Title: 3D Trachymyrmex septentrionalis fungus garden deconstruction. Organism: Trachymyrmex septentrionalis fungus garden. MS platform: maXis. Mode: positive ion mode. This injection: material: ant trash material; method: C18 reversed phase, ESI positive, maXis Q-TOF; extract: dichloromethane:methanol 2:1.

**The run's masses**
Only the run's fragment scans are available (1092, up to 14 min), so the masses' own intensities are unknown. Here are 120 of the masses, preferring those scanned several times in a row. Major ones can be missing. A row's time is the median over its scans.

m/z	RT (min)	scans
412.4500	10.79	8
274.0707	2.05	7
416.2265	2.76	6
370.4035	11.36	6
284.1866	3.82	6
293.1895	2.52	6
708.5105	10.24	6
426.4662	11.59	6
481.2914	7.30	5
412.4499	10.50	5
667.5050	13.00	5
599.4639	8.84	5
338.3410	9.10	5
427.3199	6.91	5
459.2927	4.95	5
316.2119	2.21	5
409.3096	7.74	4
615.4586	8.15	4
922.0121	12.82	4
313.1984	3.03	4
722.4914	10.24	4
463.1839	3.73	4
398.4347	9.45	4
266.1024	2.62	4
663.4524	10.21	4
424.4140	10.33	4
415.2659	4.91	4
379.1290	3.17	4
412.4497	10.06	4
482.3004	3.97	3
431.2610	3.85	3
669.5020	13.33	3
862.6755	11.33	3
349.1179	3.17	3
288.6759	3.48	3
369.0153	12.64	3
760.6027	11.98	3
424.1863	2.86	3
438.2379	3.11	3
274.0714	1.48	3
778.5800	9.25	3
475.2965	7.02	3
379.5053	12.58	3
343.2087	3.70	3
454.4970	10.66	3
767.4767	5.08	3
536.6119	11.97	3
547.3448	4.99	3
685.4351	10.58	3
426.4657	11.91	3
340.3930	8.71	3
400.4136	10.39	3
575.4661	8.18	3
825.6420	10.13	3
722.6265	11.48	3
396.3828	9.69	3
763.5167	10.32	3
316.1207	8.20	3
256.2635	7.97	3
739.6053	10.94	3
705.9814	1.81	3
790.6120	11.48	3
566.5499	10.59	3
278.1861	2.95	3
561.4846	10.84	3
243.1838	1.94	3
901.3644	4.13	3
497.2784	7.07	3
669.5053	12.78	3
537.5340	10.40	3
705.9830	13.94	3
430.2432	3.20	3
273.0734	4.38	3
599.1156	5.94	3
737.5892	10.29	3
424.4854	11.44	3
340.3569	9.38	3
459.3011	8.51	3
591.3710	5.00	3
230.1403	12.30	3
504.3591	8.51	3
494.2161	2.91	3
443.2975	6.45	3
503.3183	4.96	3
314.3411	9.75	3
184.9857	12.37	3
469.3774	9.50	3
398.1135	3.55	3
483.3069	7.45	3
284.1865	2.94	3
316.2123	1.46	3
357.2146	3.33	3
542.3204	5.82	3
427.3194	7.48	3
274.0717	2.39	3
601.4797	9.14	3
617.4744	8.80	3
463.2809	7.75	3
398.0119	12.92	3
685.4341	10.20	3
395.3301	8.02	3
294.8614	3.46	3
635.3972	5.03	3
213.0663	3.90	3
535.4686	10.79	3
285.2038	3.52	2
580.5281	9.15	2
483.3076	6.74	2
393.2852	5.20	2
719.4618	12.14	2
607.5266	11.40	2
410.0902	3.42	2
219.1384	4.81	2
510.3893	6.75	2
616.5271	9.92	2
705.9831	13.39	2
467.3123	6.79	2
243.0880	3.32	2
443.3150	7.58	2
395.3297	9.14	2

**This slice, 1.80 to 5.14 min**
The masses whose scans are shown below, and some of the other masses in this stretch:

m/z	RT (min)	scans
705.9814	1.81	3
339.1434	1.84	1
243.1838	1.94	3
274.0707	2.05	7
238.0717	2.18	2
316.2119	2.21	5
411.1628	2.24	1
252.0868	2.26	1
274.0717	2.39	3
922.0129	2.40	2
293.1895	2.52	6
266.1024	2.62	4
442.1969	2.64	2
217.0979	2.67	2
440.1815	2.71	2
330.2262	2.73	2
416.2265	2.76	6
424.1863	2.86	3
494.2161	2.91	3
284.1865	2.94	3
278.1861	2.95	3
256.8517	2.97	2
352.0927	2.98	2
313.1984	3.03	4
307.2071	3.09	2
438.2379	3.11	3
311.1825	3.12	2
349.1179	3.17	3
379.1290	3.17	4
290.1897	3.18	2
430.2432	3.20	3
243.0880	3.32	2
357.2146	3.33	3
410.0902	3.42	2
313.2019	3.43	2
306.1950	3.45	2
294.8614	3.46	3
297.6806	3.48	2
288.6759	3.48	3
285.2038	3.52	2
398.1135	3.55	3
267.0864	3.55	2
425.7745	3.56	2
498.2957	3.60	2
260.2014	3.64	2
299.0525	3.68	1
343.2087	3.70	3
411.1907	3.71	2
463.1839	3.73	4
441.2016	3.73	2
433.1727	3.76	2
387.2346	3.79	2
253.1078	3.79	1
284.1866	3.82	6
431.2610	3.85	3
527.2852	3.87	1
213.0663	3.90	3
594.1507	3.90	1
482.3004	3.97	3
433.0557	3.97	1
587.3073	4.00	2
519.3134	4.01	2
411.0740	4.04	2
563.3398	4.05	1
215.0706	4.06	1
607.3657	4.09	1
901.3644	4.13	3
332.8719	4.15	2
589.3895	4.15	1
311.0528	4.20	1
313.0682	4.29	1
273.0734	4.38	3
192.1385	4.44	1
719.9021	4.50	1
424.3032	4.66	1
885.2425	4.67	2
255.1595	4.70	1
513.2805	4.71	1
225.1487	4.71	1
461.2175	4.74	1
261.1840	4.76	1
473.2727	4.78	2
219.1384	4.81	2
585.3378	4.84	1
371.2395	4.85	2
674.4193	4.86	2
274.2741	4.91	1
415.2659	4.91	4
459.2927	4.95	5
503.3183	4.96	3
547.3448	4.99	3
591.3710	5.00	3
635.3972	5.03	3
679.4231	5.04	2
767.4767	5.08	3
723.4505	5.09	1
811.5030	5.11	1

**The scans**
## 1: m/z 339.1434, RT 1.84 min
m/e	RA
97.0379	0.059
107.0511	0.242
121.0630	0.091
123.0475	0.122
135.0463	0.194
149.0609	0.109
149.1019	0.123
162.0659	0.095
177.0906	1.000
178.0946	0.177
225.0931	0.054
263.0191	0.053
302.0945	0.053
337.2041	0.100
C17H23O7+; most likely C17H22O7 as [M+H]+. No structure assigned. Confidence 0.84.
Assigned peaks: 149.0609 C9H9O2+; 177.0906 C11H13O2+; 225.0931 C15H13O2+

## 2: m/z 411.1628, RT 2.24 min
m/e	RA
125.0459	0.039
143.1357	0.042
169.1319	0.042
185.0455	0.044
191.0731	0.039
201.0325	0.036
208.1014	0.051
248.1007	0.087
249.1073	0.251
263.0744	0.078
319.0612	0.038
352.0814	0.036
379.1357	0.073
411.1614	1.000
No confident formula. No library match.

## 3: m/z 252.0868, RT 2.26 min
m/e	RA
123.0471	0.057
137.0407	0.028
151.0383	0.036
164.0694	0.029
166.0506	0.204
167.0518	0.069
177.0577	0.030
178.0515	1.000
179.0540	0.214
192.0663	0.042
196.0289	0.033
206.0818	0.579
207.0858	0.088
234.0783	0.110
C12H14NO5+; most likely C12H13NO5 as [M+H]+. No structure assigned. Confidence 0.88. Class: Isoindoles and derivatives.
Candidates for C12H13NO5 [M+H]+, with the chance of each: O=C(O)CCCN1Cc2c(O)cc(O)cc2C1=O (in silico) 0.19; not listed 0.81
Assigned peaks: 166.0506 C8H8NO3+; 178.0515 C9H8NO3+; 192.0663 C10H10NO3+; 206.0818 C11H12NO3+; 234.0783 C12H12NO4+

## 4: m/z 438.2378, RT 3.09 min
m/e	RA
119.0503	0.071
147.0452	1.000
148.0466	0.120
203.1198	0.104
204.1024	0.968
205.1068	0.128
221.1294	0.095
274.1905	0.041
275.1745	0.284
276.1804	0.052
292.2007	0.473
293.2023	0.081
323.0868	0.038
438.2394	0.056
C25H31N3O4, seen as [M+H]+. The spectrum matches Dicoumaroyl Spermidine, O=C(C=Cc1ccc(O)cc1)NCCCCNCCCNC(=O)C=Cc1ccc(O)cc1 (MSI level 2). A positional isomer or stereoisomer could give the same spectrum.
Assigned peaks: 119.0503 C8H7O+; 147.0452 C9H7O2+ coumaroyl acylium; 203.1198 C12H15N2O+; 204.1024 C12H14NO2+; 221.1294 C12H17N2O2+; 275.1745 C16H23N2O2+; 438.2394 precursor

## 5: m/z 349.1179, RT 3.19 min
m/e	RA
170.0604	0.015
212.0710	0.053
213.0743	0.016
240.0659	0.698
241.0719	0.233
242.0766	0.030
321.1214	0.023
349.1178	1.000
C20H17N2O4+; most likely C20H16N2O4 as [M+H]+. No structure assigned. Confidence 0.95.
Assigned peaks: 212.0710 C13H10NO2+; 240.0659 C14H10NO3+; 349.1178 precursor

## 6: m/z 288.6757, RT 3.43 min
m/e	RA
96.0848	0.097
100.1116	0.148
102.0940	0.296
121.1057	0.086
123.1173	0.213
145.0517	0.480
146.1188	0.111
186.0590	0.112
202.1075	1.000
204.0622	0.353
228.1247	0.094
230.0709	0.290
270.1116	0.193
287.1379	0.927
No confident formula. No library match.

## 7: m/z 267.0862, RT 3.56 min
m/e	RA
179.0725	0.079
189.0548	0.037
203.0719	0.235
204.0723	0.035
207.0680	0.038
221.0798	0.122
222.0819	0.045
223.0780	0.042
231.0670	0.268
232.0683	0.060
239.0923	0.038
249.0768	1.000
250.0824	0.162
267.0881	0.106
C13H15O6+; most likely C13H14O6 as [M+H]+. No structure assigned. A better scan would help confirm this. Confidence 0.90.
Assigned peaks: 203.0719 C12H11O3+; 231.0670 C13H11O4+; 249.0768 C13H13O5+; 267.0881 precursor

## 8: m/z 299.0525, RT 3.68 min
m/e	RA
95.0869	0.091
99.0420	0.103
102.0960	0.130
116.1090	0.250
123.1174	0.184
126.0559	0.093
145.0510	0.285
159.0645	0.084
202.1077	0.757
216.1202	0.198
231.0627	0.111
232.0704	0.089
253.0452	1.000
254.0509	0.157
The ion is C14H12NaO6+. Another ion of the same compound would help confirm this. Much of the strong signal is not assigned to this ion.

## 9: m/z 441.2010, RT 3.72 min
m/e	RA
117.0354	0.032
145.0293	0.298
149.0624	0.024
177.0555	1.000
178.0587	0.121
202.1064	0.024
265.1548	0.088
[M+H]+ of C24H28N2O6. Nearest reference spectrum Diferuloyl putrescine, COc1cc(C=CC(=O)NCCCCNC(=O)C=Cc2ccc(O)c(OC)c2)ccc1O; the fit is partial, so an isomer is as likely.
Assigned peaks: 145.0293 C9H5O2+; 177.0555 C10H9O3+; 265.1548 C14H21N2O3+

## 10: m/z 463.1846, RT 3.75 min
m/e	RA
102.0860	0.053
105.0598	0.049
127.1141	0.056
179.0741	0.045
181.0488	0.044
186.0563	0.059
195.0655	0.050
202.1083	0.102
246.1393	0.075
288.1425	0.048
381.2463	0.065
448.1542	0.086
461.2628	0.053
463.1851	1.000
Appears at about the same time as scan 9, and the two masses fit one molecule, C24H28N2O6, as [M+H]+ there and [M+Na]+ here. [M+Na]+ of C24H28N2O6; probably Diferuloyl putrescine, COc1cc(C=CC(=O)NCCCCNC(=O)C=Cc2ccc(O)c(OC)c2)ccc1O or a near isomer. Another ion of the same compound would help confirm this. Confidence 0.76.
Assigned peaks: 179.0741 C13H9N+•; 181.0488 C7H10NaO4+; 186.0563 C11H8NO2+; 195.0655 C10H11O4+; 202.1083 C9H16NO4+; 463.1851 precursor

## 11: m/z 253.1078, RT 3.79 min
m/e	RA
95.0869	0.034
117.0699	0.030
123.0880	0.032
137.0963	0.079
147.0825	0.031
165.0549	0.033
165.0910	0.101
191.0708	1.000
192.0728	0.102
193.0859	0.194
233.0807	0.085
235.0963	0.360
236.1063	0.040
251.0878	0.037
C13H17O5+; most likely C13H16O5 as [M+H]+. No structure assigned. Confidence 0.91.
Assigned peaks: 137.0963 C9H13O+; 165.0910 C10H13O2+; 191.0708 C11H11O3+; 193.0859 C11H13O3+; 235.0963 C13H15O4+

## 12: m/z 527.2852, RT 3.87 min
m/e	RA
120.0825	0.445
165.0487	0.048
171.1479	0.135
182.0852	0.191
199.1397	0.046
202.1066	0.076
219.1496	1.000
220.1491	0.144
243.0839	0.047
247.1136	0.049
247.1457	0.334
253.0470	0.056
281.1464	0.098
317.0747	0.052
C28H39N4O6+; most likely C28H38N4O6 as [M+H]+. No structure assigned. Confidence 0.84.
Candidates for C28H38N4O6 [M+H]+, with the chance of each: Bilaid B, CC(C)C(NC(=O)C(N)Cc1ccccc1)C(=O)NC(C(=O)NC(Cc1ccc(O)cc1)C(=O)O)C(C)C 0.38; Val-Phe-Val-Tyr, CC(C)C(N)C(=O)NC(Cc1ccccc1)C(=O)NC(C(=O)NC(Cc1ccc(O)cc1)C(=O)O)C(C)C 0.07; not listed 0.55
Assigned peaks: 182.0852 C12H10N2+•; 219.1496 C13H19N2O+; 247.1136 C18H15O+; 247.1457 C14H19N2O2+; 253.0470 C10H9N2O6+; 281.1464 C9H21N4O6+

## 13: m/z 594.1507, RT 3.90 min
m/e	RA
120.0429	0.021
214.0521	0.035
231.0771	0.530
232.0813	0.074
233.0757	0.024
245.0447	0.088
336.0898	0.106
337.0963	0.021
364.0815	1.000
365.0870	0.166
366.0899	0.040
Ranked ion formulas (unconfirmed): C32H24N3O9+ 0.13. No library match.

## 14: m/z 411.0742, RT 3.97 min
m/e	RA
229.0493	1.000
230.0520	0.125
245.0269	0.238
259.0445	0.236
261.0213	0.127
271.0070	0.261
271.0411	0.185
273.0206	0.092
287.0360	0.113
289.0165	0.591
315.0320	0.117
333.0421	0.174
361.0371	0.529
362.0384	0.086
[M+H]+ of C18H18O9S; a weak lead is COC(=O)C1(O)c2c(oc3cc(C)cc(O)c3c2=O)CC1SCC(O)C(=O)O or something close to it. Confidence 0.51. Class: Benzopyrans.
Candidates for C18H18O9S [M+H]+, with the chance of each: COC(=O)C1(O)c2c(oc3cc(C)cc(O)c3c2=O)CC1SCC(O)C(=O)O 0.21; not listed 0.79
Assigned peaks: 229.0493 C13H9O4+; 245.0269 C13H9O3S+; 261.0213 C13H9O4S+; 289.0165 C14H9O5S+; 315.0320 C16H11O5S+; 333.0421 C16H13O6S+; 361.0371 C17H13O7S+

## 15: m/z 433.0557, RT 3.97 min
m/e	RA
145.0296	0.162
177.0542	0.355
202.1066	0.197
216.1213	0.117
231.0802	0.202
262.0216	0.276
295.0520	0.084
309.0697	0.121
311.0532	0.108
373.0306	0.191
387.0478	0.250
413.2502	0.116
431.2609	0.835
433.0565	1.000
Elutes with scan 14, and the two masses fit one molecule, C18H18O9S, as [M+H]+ there and [M+Na]+ here. The ion is then C18H18NaO9S+.

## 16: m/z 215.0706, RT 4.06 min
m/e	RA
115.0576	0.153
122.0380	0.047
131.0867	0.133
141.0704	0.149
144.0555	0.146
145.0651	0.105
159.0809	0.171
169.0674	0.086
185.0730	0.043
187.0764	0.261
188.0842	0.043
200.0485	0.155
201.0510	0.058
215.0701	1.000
The ion is C13H11O3+. Confidence 1.00.
Candidates for C13H10O3 [M+H]+, with the chance of each: 4,5'-Dimethylangelicin, Cc1cc2c(ccc3c(C)cc(=O)oc32)o1 0.07; 4,4'-Dimethylangelicin, Cc1cc(=O)oc2c1ccc1occ(C)c12 0.04; 1,7-dimethylpyrano[3,4-b][1]benzofuran-3-one, Cc1ccc2c(c1)oc1c(C)oc(=O)cc12 0.04; 10-methyl-8H-pyrano[3,2-g]chromen-2-one, Cc1c2c(cc3ccc(=O)oc13)C=CCO2 0.03; not listed 0.82
Assigned peaks: 131.0867 C10H11+; 141.0704 C11H9+; 145.0651 C10H9O+; 159.0809 C11H11O+; 187.0764 C12H11O2+; 200.0485 C12H8O3+•; 215.0701 precursor

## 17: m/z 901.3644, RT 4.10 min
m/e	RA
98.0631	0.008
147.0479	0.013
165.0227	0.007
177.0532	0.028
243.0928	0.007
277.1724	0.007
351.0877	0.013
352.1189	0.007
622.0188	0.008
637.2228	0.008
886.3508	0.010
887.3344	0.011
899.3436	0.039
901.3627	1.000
Ion formula probably C48H54N4NaO12+. Another ion of the same compound would help confirm this. Confidence 0.72.
Assigned peaks: 177.0532 C8H10NaO3+; 277.1724 C19H21N2+; 901.3627 precursor

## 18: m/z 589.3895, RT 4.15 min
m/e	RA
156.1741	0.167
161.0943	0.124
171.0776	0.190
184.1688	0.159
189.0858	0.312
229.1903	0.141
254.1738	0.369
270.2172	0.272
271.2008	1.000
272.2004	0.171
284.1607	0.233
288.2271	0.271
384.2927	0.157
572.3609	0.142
C27H53N6O8+; most likely C27H52N6O8 as [M+H]+. No structure assigned. Confidence 0.92. Class: Carboxylic acids and derivatives.
Assigned peaks: 161.0943 C9H11N3+•; 171.0776 C7H11N2O3+; 254.1738 C12H22N4O2+•; 284.1607 C13H22N3O4+

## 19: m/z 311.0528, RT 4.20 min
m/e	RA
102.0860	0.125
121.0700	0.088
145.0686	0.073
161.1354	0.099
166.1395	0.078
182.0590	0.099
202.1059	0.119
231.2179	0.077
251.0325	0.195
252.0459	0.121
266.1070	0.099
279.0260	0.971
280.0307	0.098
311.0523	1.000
The ion is C15H12NaO6+. Another ion of the same compound would help confirm this. Confidence 0.94.
Assigned peaks: 182.0590 C9H10O4+•; 251.0325 C13H8NaO4+; 279.0260 C14H8NaO5+; 311.0523 precursor

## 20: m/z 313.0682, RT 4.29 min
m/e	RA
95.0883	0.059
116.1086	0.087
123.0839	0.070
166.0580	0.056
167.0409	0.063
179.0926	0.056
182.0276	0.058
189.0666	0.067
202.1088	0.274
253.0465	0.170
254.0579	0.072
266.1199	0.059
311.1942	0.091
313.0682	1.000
The ion is C15H14NaO6+. Another ion of the same compound would help confirm this.

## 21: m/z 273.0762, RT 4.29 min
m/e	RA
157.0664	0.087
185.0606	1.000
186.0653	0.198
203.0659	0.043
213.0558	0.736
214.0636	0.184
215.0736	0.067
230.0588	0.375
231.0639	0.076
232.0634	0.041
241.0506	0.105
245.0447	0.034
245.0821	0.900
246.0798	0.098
C15H13O5+; most likely C15H12O5 as [M+H]+. No structure assigned. Confidence 0.83.
Assigned peaks: 157.0664 C11H9O+; 185.0606 C12H9O2+; 213.0558 C13H9O3+; 214.0636 C13H10O3+•; 230.0588 C13H10O4+•; 241.0506 C14H9O4+; 245.0821 C14H13O4+

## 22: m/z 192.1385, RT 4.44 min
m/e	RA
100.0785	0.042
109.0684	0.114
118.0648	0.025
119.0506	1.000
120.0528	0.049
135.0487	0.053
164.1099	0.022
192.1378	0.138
The ion is C12H18NO+. Confidence 1.00.
Assigned peaks: 119.0506 C8H7O+; 192.1378 precursor

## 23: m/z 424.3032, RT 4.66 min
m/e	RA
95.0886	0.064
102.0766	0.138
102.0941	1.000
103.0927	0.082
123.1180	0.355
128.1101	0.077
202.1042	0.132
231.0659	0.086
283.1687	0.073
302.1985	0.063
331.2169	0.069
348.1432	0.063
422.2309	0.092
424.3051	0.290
Ion formula probably C24H42NO5+. A better scan would help confirm this. Much of the strong signal is not assigned to this ion.

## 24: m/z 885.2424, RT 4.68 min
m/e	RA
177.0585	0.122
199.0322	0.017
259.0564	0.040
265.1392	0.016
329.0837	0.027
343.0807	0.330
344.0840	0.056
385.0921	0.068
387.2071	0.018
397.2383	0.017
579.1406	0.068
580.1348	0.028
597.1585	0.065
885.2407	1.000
[M+Na]+ of C40H46O21; probably COc1cc(C=CC(=O)OCC2OC(COC(C)=O)(OC3OC(COC(C)=O)C(OC(C)=O)C(O)C3OC(C)=O)C(OC(=O)C=Cc3ccc(O)c(OC)c3)C2O)ccc1O or a near isomer. Confidence 0.90.
Candidates for C40H46O21 [M+Na]+, with the chance of each: COc1cc(C=CC(=O)OCC2OC(COC(C)=O)(OC3OC(COC(C)=O)C(OC(C)=O)C(O)C3OC(C)=O)C(OC(=O)C=Cc3ccc(O)c(OC)c3)C2O)ccc1O 0.16; COc1cc(C=CC(=O)OCC2OC(COC(C)=O)(OC3OC(COC(C)=O)C(O)C(OC(C)=O)C3OC(C)=O)C(OC(=O)C=Cc3ccc(O)c(OC)c3)C2O)ccc1O 0.10; COc1cc(C=CC(=O)OCC2OC(COC(C)=O)(OC3OC(COC(C)=O)C(OC(C)=O)C(OC(C)=O)C3O)C(OC(=O)C=Cc3ccc(O)c(OC)c3)C2O)ccc1O 0.06; COc1cc(C=CC(=O)OCC2OC(CO)(OC3OC(COC(C)=O)C(OC(C)=O)C(O)C3OC(C)=O)C(OC(=O)C=Cc3ccc(OC(C)=O)c(OC)c3)C2O)ccc1O (in silico) 0.04; not listed 0.64

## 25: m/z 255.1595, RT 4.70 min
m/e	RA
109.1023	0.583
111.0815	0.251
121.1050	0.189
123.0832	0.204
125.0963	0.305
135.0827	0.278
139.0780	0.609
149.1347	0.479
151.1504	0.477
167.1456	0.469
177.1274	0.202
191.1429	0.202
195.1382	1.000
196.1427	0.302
The ion is C14H23O4+. A better scan would help confirm this. Much of the strong signal is not assigned to this ion.

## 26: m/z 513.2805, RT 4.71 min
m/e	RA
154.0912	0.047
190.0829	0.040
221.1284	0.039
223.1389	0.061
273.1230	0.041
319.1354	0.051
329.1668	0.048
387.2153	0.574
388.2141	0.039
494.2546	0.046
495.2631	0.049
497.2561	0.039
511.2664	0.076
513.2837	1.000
Ion formula probably C28H42NaO7+. A better scan would help confirm this. Confidence 0.81.
Assigned peaks: 497.2561 C27H38NaO7+; 513.2837 precursor

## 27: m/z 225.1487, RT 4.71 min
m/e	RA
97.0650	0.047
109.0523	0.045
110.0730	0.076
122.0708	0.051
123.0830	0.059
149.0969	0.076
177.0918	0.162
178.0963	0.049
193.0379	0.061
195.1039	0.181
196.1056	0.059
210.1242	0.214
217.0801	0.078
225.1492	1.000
Ion formula probably C13H21O3+.

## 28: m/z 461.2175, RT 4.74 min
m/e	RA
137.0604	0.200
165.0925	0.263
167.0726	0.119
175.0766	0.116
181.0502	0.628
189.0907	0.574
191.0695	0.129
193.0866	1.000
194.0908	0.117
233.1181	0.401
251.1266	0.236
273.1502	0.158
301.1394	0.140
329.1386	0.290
Ion formula probably C25H33O8+. Confidence 0.84.
Assigned peaks: 137.0604 C8H9O2+; 165.0925 C10H13O2+; 175.0766 C11H11O2+; 181.0502 C9H9O4+; 189.0907 C12H13O2+; 193.0866 C11H13O3+; 233.1181 C14H17O3+; 273.1502 C17H21O3+; 329.1386 C19H21O5+

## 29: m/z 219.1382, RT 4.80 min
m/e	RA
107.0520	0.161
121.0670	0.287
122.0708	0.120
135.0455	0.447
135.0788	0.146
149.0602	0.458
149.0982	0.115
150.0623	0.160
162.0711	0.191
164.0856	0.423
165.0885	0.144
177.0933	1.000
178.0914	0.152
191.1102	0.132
Ion formula probably C14H19O2+. The call may need more than this one scan. Much of the strong signal is not assigned to this ion.

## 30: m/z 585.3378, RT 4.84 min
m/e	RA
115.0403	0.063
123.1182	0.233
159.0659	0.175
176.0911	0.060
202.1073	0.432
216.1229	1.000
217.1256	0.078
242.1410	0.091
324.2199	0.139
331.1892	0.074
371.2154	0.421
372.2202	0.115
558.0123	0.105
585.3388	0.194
Small ions: 123.1182 C9H15+, 115.0403 C5H7O3+. No confident formula. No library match.

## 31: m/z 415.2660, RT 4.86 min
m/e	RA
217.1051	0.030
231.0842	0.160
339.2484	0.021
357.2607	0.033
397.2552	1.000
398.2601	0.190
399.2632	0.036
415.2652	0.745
C20H40NaO7+; most likely C20H40O7 as [M+Na]+. No structure assigned. Confidence 0.99.
Assigned peaks: 231.0842 C8H16NaO6+; 397.2552 C20H38NaO6+; 415.2652 precursor

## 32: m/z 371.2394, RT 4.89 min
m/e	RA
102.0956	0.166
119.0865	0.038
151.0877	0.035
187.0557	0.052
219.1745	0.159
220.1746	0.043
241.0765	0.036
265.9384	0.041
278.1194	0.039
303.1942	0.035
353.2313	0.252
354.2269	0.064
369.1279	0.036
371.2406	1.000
Neutral losses: H2O to 353.2313. Small ions: 119.0865 C9H11+. No confident formula. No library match.

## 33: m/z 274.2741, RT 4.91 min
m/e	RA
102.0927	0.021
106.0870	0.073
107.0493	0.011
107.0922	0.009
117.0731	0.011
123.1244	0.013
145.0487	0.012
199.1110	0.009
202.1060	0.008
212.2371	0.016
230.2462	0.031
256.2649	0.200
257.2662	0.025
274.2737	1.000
[M+H]+ of C16H35NO2; a weak lead is Lauryldiethanolamine, CCCCCCCCCCCCN(CCO)CCO or something close to it. Confidence 0.65.
Assigned peaks: 102.0927 C5H12NO+; 106.0870 C4H12NO2+; 212.2371 C14H30N+; 256.2649 C16H34NO+; 274.2737 precursor

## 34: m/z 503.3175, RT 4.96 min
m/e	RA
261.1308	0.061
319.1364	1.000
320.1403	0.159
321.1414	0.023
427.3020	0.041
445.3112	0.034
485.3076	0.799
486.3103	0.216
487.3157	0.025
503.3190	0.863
C24H48NaO9+; most likely C24H48O9 as [M+Na]+. No structure assigned. Confidence 0.83.
Assigned peaks: 261.1308 C10H22NaO6+; 319.1364 C12H24NaO8+; 427.3020 C22H44NaO6+; 485.3076 C24H46NaO8+; 503.3190 precursor

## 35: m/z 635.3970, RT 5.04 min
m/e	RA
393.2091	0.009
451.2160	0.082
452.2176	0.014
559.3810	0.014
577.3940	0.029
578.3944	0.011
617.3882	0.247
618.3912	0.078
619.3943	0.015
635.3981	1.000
Neutral losses: H2O to 617.3882. Ranked ion formulas (unconfirmed): C39H55O7+ 0.62. Top candidate: [M+H]+ of C39H54O7. If C39H55O7+: peaks explained: 617.3882 C39H53O6+, 577.3940 C37H53O5+, 559.3810 C37H51O4+, 451.2160 C27H31O6+. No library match.

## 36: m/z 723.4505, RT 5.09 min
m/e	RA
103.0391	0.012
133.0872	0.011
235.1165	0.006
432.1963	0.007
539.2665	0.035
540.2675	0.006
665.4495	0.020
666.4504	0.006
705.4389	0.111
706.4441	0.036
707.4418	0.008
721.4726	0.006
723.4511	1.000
Small ions: 133.0872 C6H13O3+, 103.0391 C4H7O3+. No confident formula. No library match.

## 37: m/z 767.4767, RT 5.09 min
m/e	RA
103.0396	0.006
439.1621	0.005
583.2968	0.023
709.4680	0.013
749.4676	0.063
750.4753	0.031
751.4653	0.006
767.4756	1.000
Neutral losses: H2O to 749.4676. Small ions: 103.0396 C4H7O3+. No confident formula. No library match.

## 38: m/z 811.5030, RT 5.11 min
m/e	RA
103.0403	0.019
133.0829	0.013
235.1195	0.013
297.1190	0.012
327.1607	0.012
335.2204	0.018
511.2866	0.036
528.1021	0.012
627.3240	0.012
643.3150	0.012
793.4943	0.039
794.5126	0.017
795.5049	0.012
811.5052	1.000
Neutral losses: H2O to 793.4943. Small ions: 103.0403 C4H7O3+. No confident formula. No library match.

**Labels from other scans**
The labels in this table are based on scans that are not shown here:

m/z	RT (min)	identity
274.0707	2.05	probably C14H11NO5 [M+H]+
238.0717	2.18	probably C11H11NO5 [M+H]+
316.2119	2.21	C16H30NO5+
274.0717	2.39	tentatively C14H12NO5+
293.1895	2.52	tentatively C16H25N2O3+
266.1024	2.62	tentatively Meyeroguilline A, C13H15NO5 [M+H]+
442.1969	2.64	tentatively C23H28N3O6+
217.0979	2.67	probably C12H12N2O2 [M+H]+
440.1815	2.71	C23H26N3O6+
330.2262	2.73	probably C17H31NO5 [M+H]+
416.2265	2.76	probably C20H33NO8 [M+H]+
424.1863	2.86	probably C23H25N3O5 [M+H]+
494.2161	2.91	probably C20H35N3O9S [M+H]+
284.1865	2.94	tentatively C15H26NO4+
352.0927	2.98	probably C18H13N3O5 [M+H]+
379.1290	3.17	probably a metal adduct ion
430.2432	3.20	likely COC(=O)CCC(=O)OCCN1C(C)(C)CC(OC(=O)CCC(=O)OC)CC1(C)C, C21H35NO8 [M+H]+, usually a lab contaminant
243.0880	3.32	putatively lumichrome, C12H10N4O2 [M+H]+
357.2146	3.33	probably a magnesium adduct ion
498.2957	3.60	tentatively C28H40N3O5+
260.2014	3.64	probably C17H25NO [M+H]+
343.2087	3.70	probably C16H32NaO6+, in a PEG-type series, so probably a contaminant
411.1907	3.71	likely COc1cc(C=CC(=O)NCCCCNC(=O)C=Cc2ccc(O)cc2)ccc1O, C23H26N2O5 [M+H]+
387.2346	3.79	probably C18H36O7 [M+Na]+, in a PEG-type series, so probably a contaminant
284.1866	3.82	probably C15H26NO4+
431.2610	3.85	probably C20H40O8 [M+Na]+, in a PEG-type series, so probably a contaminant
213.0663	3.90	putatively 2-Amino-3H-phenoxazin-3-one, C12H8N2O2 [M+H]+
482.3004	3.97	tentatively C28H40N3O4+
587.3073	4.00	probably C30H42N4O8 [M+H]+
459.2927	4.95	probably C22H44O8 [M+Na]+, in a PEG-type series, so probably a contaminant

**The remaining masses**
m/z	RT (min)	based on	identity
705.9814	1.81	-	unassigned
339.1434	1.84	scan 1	probably C17H22O7 [M+H]+
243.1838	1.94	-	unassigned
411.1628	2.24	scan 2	unassigned
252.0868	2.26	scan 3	probably C12H13NO5 [M+H]+
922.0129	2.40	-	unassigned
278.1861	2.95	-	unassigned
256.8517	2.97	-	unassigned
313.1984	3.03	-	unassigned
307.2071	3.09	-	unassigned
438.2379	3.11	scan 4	putatively Dicoumaroyl Spermidine, C25H31N3O4 [M+H]+
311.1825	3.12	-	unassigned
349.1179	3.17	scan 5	probably C20H16N2O4 [M+H]+
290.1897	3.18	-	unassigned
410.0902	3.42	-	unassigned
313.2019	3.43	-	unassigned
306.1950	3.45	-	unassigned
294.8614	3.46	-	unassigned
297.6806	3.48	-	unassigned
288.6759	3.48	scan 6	unassigned
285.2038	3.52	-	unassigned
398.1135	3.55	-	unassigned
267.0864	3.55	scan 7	probably C13H14O6 [M+H]+
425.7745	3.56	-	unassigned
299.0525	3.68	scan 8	probably C14H12NaO6+ (the spectrum may be mixed)
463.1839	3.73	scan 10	likely Diferuloyl putrescine or an isomer, C24H28N2O6 [M+Na]+
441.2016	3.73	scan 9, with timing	probably [M+H]+ of the molecule that gives 463.1839 (likely Diferuloyl putrescine or an isomer)
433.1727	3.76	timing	probably [M+Na]+ of the molecule that gives 411.1907 (C23H26N2O5)
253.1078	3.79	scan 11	probably C13H16O5 [M+H]+
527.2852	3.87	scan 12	probably C28H38N4O6 [M+H]+
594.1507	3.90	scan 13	unassigned
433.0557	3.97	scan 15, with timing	probably [M+Na]+ of the molecule that gives 411.0740 (C18H18O9S)
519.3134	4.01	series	likely a PEG-type polymer or detergent, in a series 44.026 Da apart in neutral mass
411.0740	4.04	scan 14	tentatively COC(=O)C1(O)c2c(oc3cc(C)cc(O)c3c2=O)CC1SCC(O)C(=O)O or an isomer, C18H18O9S [M+H]+
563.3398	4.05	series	likely a PEG-type polymer or detergent, in a series 44.026 Da apart in neutral mass
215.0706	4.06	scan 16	C13H11O3+
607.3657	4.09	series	likely a PEG-type polymer or detergent, in a series 44.026 Da apart in neutral mass
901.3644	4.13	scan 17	tentatively C48H54N4NaO12+
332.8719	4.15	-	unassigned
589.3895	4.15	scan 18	probably C27H52N6O8 [M+H]+
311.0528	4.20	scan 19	probably C15H12NaO6+
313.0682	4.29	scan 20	probably C15H14NaO6+
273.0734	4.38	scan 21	probably C15H12O5 [M+H]+
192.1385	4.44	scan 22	C12H18NO+
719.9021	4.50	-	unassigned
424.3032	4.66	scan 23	tentatively C24H42NO5+ (the spectrum may be mixed)
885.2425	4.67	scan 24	likely COc1cc(C=CC(=O)OCC2OC(COC(C)=O)(OC3OC(COC(C)=O)C(OC(C)=O)C(O)C3OC(C)=O)C(OC(=O)C=Cc3ccc(O)c(OC)c3)C2O)ccc1O or an isomer, C40H46O21 [M+Na]+
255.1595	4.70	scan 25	probably C14H23O4+ (the spectrum may be mixed)
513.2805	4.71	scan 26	tentatively C28H42NaO7+
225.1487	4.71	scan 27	tentatively C13H21O3+
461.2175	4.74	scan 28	tentatively C25H33O8+
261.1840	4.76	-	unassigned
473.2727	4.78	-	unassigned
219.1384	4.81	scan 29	tentatively C14H19O2+ (the spectrum may be mixed)
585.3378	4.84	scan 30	unassigned
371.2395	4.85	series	likely a PEG-type polymer or detergent, in a series 44.026 Da apart in neutral mass
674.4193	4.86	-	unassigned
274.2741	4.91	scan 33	tentatively Lauryldiethanolamine or an isomer, C16H35NO2 [M+H]+, usually a lab contaminant
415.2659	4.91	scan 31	probably C20H40O7 [M+Na]+, in a PEG-type series, so probably a contaminant
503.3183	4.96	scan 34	probably C24H48O9 [M+Na]+, in a PEG-type series, so probably a contaminant
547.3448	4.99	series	likely a PEG-type polymer or detergent, in a series 44.026 Da apart in neutral mass
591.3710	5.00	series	likely a PEG-type polymer or detergent, in a series 44.026 Da apart in neutral mass
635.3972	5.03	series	likely a PEG-type polymer or detergent, in a series 44.026 Da apart in neutral mass
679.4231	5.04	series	likely a PEG-type polymer or detergent, in a series 44.026 Da apart in neutral mass
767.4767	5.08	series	likely a PEG-type polymer or detergent, in a series 44.026 Da apart in neutral mass
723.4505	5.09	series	likely a PEG-type polymer or detergent, in a series 44.026 Da apart in neutral mass
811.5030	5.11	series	likely a PEG-type polymer or detergent, in a series 44.026 Da apart in neutral mass

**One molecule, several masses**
- At 3.71 min, 2 masses probably come from one molecule, likely COc1cc(C=CC(=O)NCCCCNC(=O)C=Cc2ccc(O)cc2)ccc1O (C23H26N2O5): 411.1907 [M+H]+ and 433.1727 [M+Na]+.
- At 3.73 min, 2 masses probably come from one molecule, likely Diferuloyl putrescine or an isomer (C24H28N2O6): 463.1839 [M+Na]+ and 441.2016 [M+H]+.
- At 4.04 min, 2 masses probably come from one molecule, tentatively COC(=O)C1(O)c2c(oc3cc(C)cc(O)c3c2=O)CC1SCC(O)C(=O)O or an isomer (C18H18O9S): 411.0740 [M+H]+ and 433.0557 [M+Na]+.